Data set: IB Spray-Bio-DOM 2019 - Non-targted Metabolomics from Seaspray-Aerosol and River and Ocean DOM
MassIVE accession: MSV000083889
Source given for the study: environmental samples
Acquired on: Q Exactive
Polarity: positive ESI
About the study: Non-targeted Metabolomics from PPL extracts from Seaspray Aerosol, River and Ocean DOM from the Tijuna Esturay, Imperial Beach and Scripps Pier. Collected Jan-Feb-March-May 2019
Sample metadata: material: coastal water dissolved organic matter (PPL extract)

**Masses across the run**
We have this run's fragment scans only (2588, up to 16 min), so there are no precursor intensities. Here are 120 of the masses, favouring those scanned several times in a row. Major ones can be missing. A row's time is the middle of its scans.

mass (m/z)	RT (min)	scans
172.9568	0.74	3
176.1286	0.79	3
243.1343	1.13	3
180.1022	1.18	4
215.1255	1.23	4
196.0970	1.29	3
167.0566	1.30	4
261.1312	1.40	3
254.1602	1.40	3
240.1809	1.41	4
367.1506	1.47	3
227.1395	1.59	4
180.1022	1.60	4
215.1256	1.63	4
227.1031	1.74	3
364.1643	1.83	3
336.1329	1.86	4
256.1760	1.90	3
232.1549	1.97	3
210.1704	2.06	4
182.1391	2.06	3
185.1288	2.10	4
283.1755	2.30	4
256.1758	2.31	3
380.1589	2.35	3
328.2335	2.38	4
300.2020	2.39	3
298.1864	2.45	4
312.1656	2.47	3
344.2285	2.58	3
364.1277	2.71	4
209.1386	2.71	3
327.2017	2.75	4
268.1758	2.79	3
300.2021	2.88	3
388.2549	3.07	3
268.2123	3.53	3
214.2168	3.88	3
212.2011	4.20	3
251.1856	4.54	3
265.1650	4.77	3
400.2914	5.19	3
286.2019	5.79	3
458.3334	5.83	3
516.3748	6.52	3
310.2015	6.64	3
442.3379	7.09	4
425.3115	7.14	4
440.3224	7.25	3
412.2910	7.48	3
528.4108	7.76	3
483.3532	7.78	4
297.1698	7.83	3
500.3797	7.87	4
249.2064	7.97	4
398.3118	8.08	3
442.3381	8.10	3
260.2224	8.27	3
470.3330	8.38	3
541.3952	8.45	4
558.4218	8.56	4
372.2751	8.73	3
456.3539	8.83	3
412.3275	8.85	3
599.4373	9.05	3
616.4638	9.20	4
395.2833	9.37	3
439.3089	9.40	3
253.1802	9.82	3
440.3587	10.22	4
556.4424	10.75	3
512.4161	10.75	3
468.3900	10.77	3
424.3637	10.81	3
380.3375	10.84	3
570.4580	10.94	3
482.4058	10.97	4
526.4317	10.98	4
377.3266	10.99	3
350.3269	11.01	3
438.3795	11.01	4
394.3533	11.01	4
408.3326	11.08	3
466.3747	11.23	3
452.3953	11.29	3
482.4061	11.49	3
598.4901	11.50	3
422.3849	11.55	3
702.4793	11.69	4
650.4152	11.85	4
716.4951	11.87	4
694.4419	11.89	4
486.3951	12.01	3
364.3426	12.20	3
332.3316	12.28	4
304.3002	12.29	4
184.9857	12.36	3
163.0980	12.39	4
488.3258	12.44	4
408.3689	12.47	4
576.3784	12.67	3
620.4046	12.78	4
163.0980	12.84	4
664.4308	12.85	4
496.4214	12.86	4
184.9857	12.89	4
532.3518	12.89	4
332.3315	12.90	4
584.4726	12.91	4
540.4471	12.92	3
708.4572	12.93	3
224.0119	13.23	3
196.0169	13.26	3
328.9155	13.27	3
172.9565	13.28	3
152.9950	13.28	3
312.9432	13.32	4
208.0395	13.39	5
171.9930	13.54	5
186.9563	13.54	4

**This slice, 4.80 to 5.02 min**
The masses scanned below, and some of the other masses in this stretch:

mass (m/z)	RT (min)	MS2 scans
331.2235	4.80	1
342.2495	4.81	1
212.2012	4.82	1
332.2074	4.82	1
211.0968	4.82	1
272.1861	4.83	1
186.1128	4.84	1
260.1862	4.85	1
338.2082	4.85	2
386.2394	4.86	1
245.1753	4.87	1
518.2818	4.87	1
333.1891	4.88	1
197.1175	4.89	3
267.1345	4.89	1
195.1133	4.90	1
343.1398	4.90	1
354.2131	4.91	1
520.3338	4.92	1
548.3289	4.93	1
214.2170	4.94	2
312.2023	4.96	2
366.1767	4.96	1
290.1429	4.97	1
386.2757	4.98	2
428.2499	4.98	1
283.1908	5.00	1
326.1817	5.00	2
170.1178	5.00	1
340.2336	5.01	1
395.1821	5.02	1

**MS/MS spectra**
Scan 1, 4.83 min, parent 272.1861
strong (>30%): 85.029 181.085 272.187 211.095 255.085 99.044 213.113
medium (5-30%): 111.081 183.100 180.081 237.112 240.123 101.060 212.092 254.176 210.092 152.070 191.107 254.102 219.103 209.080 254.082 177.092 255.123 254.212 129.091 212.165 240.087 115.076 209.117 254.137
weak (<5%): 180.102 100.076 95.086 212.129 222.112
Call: Tentative composition C14H26NO4+.

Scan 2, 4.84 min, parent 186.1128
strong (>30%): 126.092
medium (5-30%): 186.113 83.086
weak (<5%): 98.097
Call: Ion formula C9H16NO3+; adduct and structure open.
Annotated peaks: m/z 83.086 C6H11+; m/z 98.097 C6H12N+ (C3H4O3 lost); m/z 126.092 C7H12NO+ (C2H4O2 lost); m/z 186.113 precursor

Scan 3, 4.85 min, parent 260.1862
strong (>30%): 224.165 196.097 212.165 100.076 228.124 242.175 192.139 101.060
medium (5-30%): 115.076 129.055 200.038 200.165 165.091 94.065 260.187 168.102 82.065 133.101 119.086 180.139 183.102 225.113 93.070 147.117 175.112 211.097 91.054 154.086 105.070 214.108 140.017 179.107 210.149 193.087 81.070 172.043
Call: Ion formula C13H26NO4+; adduct and structure open.
Annotated peaks: m/z 81.070 C6H9+; m/z 82.065 C5H8N+; m/z 91.054 C7H7+; m/z 93.070 C7H9+; m/z 94.065 C6H8N+; m/z 100.076 C5H10NO+; m/z 101.060 C5H9O2+; m/z 105.070 C8H9+; m/z 115.076 C6H11O2+; m/z 119.086 C9H11+; m/z 129.055 C6H9O3+; m/z 133.101 C10H13+; m/z 147.117 C11H15+; m/z 165.091 C10H13O2+; m/z 175.112 C12H15O+; m/z 179.107 C11H15O2+; m/z 180.139 C11H18NO+; m/z 183.102 C10H15O3+; m/z 192.139 C12H18NO+; m/z 200.165 C11H22NO2+ (C2H4O2 lost); m/z 210.149 C12H20NO2+; m/z 212.165 C12H22NO2+ (CH4O2 lost); m/z 224.165 C13H22NO2+ (2 H2O lost); m/z 242.175 C13H24NO3+ (H2O lost); m/z 260.187 precursor

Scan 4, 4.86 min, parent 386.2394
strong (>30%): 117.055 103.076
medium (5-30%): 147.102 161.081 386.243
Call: Tentatively COCCOCCOCCOCCOCCOCCOCC(=O)OC (C16H32O9, [M+NH4]+). Class: Carboxylic acids and derivatives.
Annotated peaks: m/z 103.076 C5H11O2+; m/z 117.055 C5H9O3+; m/z 147.102 C7H15O3+; m/z 161.081 C7H13O4+; m/z 386.243 precursor
Chance of each structure for C16H32O9 [M+NH4]+: 0.68 COCCOCCOCCOCCOCCOCCOCC(=O)OC; 0.03 COCCOCCOCCOCCOCCOCCOCCC(=O)O; 0.29 something else

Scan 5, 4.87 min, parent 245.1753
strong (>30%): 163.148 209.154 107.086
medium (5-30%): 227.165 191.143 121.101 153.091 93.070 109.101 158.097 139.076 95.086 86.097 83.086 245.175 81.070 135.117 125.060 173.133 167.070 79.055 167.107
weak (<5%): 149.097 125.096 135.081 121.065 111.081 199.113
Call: Precursor loses H2O to 227.165, 2 H2O to 209.154, 3 H2O to 191.143. Low-mass fragments fit 158.097 C11H12N+, 109.101 C8H13+, 95.086 C7H11+, 86.097 C5H12N+, 83.086 C6H11+, 81.070 C6H9+.

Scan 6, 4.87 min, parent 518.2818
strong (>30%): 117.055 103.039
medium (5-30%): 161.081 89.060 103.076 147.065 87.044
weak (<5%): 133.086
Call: Tentatively COC(=O)COCCOCCOCCOCCOCCOCCOCCOCCOCC(=O)O (C21H40O13, [M+NH4]+).
Annotated peaks: m/z 87.044 C4H7O2+; m/z 89.060 C4H9O2+; m/z 103.039 C4H7O3+; m/z 103.076 C5H11O2+; m/z 117.055 C5H9O3+; m/z 133.086 C6H13O3+; m/z 147.065 C6H11O4+; m/z 161.081 C7H13O4+
Chance of each structure for C21H40O13 [M+NH4]+: 0.67 COC(=O)COCCOCCOCCOCCOCCOCCOCCOCCOCC(=O)O; 0.33 something else

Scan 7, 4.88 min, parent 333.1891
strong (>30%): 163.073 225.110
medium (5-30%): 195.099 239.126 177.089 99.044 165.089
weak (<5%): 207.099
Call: Likely formula C12H24N6O5 ([M+H]+, ion C12H25N6O5+).
Annotated peaks: m/z 99.044 C5H7O2+; m/z 163.073 C6H7N6+; m/z 165.089 C6H9N6+; m/z 177.089 C7H9N6+; m/z 239.126 C9H15N6O2+
Chance of each structure for C12H24N6O5 [M+H]+: 0.47 COCN(COC)c1nc(NCO)nc(N(COC)COC)n1; 0.30 COCNc1nc(N(CO)COC)nc(N(COC)COC)n1; 0.23 something else

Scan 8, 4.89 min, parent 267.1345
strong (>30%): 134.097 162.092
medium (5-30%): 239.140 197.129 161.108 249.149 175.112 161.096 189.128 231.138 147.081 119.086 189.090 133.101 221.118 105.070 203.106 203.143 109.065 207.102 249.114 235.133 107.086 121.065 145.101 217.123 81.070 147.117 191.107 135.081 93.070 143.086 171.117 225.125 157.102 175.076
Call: Likely formula C13H18N2O4 ([M+H]+, ion C13H19N2O4+). Class: Carboxylic acids and derivatives. This scan alone may not settle the call.
Annotated peaks: m/z 81.070 C6H9+; m/z 93.070 C7H9+; m/z 105.070 C8H9+; m/z 107.086 C8H11+; m/z 109.065 C7H9O+; m/z 119.086 C9H11+; m/z 121.065 C8H9O+; m/z 133.101 C10H13+; m/z 134.097 C9H12N+; m/z 135.081 C9H11O+; m/z 143.086 C11H11+; m/z 145.101 C11H13+; m/z 147.081 C10H11O+; m/z 147.117 C11H15+; m/z 157.102 C12H13+; m/z 161.096 C11H13O+; m/z 161.108 C10H13N2+; m/z 162.092 C10H12NO+; m/z 175.076 C11H11O2+ (C2H8N2O2 lost); m/z 175.112 C12H15O+ (CH4N2O3 lost); m/z 189.090 C12H13O2+ (CH6N2O2 lost); m/z 191.107 C12H15O2+ (CH4N2O2 lost); m/z 197.129 C10H17N2O2+ (C3H2O2 lost); m/z 207.102 C12H15O3+ (CH4N2O lost); m/z 239.140 C12H19N2O3+ (CO lost)
Chance of each structure for C13H18N2O4 [M+H]+: 0.18 CC(=O)NC(CCCCn1cccc1C=O)C(=O)O (in silico); 0.82 something else

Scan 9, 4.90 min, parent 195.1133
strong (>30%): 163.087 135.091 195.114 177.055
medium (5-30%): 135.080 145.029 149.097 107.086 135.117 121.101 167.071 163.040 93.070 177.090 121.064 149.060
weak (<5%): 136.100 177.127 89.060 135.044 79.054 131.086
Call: Tentative composition C10H15N2O2+.
Annotated peaks: m/z 79.054 C6H7+; m/z 93.070 C7H9+; m/z 107.086 C8H11+ (C2H4N2O2 lost); m/z 121.064 C8H9O+ (C2H6N2O lost); m/z 121.101 C9H13+ (CH2N2O2 lost); m/z 135.044 C8H7O2+ (C2H8N2 lost); m/z 135.080 C9H11O+ (CH4N2O lost); m/z 135.091 C8H11N2+ (C2H4O2 lost); m/z 149.060 C9H9O2+ (CH6N2 lost); m/z 163.087 C9H11N2O+ (CH4O lost); m/z 195.114 precursor

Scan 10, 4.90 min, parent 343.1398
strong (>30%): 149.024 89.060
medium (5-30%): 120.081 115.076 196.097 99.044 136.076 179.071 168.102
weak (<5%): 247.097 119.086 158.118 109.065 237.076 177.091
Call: Low-mass fragments fit 168.102 C9H14NO2+, 136.076 C8H10NO+, 120.081 C8H10N+, 115.076 C6H11O2+, 99.044 C5H7O2+, 89.060 C4H9O2+.

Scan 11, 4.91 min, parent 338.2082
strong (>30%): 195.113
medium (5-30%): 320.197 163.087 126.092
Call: Likely formula C17H27N3O4 ([M+H]+, ion C17H28N3O4+).
Annotated peaks: m/z 126.092 C7H12NO+; m/z 163.087 C9H11N2O+; m/z 195.113 C10H15N2O2+; m/z 320.197 C17H26N3O3+ (H2O lost)

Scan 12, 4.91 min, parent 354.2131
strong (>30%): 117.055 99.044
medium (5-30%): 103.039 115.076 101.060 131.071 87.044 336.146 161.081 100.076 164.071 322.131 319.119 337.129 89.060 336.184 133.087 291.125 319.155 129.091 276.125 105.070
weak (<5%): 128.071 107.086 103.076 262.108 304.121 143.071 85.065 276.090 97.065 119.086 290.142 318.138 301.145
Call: Likely formula C15H28O8 ([M+NH4]+, ion C15H32NO8+).
Annotated peaks: m/z 85.065 C5H9O+; m/z 87.044 C4H7O2+; m/z 89.060 C4H9O2+; m/z 97.065 C6H9O+; m/z 99.044 C5H7O2+; m/z 101.060 C5H9O2+; m/z 103.039 C4H7O3+; m/z 103.076 C5H11O2+; m/z 105.070 C8H9+; m/z 107.086 C8H11+; m/z 115.076 C6H11O2+; m/z 117.055 C5H9O3+; m/z 119.086 C9H11+; m/z 129.091 C7H13O2+; m/z 131.071 C6H11O3+; m/z 133.087 C6H13O3+; m/z 143.071 C7H11O3+; m/z 161.081 C7H13O4+; m/z 164.071 C9H10NO2+

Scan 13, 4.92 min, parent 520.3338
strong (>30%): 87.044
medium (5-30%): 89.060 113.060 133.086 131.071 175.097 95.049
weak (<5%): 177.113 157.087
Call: [M+NH4]+ of C22H46O12, probably undecaethylene glycol, OCCOCCOCCOCCOCCOCCOCCOCCOCCOCCOCCO.
Annotated peaks: m/z 87.044 C4H7O2+; m/z 89.060 C4H9O2+; m/z 95.049 C6H7O+; m/z 113.060 C6H9O2+; m/z 131.071 C6H11O3+; m/z 133.086 C6H13O3+; m/z 157.087 C8H13O3+; m/z 175.097 C8H15O4+; m/z 177.113 C8H17O4+
Chance of each structure for C22H46O12 [M+NH4]+: 0.71 undecaethylene glycol, OCCOCCOCCOCCOCCOCCOCCOCCOCCOCCOCCO; 0.29 something else

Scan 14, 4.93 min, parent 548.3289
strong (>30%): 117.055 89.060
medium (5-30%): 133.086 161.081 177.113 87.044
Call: [M+NH4]+ of C23H46O13, probably COC(=O)COCCOCCOCCOCCOCCOCCOCCOCCOCCOCCO.
Annotated peaks: m/z 87.044 C4H7O2+; m/z 89.060 C4H9O2+; m/z 117.055 C5H9O3+; m/z 133.086 C6H13O3+; m/z 161.081 C7H13O4+; m/z 177.113 C8H17O4+
Chance of each structure for C23H46O13 [M+NH4]+: 0.73 COC(=O)COCCOCCOCCOCCOCCOCCOCCOCCOCCOCCO; 0.04 O=C(O)CCOCCOCCOCCOCCOCCOCCOCCOCCOCCOCCO; 0.23 something else

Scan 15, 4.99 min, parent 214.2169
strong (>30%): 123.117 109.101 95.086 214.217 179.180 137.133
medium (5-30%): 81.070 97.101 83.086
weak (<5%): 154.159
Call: Ion formula C13H28NO+; adduct and structure open.
Annotated peaks: m/z 81.070 C6H9+; m/z 83.086 C6H11+; m/z 95.086 C7H11+; m/z 97.101 C7H13+; m/z 109.101 C8H13+; m/z 137.133 C10H17+; m/z 154.159 C10H20N+ (C3H8O lost); m/z 179.180 C13H23+ (H2O + NH3 lost); m/z 214.217 precursor

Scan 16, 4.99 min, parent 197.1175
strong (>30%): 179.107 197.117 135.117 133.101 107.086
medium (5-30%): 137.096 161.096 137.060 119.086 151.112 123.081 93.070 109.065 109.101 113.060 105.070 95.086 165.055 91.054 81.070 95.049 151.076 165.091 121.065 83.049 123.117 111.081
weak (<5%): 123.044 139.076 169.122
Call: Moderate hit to Loliolide, CC1(C)CC(O)CC2(C)OC(=O)C=C12; C11H16O3 as [M+H]+. The formula is firmer than the structure.
Annotated peaks: m/z 81.070 C6H9+; m/z 83.049 C5H7O+; m/z 91.054 C7H7+; m/z 93.070 C7H9+; m/z 95.049 C6H7O+; m/z 95.086 C7H11+; m/z 105.070 C8H9+ (C3H8O3 lost); m/z 107.086 C8H11+ (C3H6O3 lost); m/z 109.065 C7H9O+ (C4H8O2 lost); m/z 109.101 C8H13+ (C3H4O3 lost); m/z 113.060 C6H9O2+ (C5H8O lost); m/z 119.086 C9H11+ (C2H6O3 lost); m/z 121.065 C8H9O+ (C3H8O2 lost); m/z 123.044 C7H7O2+ (C4H10O lost); m/z 123.081 C8H11O+ (C3H6O2 lost); m/z 123.117 C9H15+ (C2H2O3 lost); m/z 133.101 C10H13+ (CH2O2 + H2O lost); m/z 135.117 C10H15+ (CH2O3 lost); m/z 137.060 C8H9O2+ (C3H8O lost); m/z 137.096 C9H13O+ (C2H4O2 lost); m/z 151.076 C9H11O2+ (C2H6O lost); m/z 151.112 C10H15O+ (CH2O2 lost); m/z 161.096 C11H13O+ (2 H2O lost); m/z 169.122 C10H17O2+ (CO lost); m/z 179.107 C11H15O2+ (H2O lost); m/z 197.117 precursor

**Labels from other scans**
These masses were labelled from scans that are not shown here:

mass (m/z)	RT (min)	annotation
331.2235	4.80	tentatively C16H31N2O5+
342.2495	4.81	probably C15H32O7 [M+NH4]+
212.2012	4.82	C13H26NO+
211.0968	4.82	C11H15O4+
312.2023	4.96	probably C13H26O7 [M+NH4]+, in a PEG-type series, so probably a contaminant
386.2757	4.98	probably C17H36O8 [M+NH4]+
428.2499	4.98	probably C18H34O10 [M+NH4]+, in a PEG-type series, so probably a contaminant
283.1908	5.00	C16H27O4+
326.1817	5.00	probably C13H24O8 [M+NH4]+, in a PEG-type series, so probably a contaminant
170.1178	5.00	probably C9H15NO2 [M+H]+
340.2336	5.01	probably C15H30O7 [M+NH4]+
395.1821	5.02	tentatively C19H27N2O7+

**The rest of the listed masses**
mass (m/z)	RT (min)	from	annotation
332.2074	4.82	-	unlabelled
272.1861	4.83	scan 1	tentatively C14H26NO4+
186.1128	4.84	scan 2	C9H16NO3+
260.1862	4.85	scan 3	C13H26NO4+
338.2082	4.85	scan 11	probably C17H27N3O4 [M+H]+
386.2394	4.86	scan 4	tentatively COCCOCCOCCOCCOCCOCCOCC(=O)OC, C16H32O9 [M+NH4]+, usually a lab contaminant
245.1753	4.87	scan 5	unlabelled
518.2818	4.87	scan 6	tentatively COC(=O)COCCOCCOCCOCCOCCOCCOCCOCCOCC(=O)O, C21H40O13 [M+NH4]+, usually a lab contaminant
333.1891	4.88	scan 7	probably C12H24N6O5 [M+H]+
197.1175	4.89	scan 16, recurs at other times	tentatively Loliolide or an isomer, C11H16O3 [M+H]+ (perhaps background, or a peak's tail)
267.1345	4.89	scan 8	probably C13H18N2O4 [M+H]+
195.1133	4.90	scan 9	tentatively C10H15N2O2+
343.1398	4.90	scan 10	unlabelled
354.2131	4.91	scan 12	probably C15H28O8 [M+NH4]+
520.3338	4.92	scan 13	likely undecaethylene glycol, C22H46O12 [M+NH4]+, usually a lab contaminant
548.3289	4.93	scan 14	likely COC(=O)COCCOCCOCCOCCOCCOCCOCCOCCOCCOCCO, C23H46O13 [M+NH4]+, usually a lab contaminant
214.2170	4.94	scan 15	C13H28NO+
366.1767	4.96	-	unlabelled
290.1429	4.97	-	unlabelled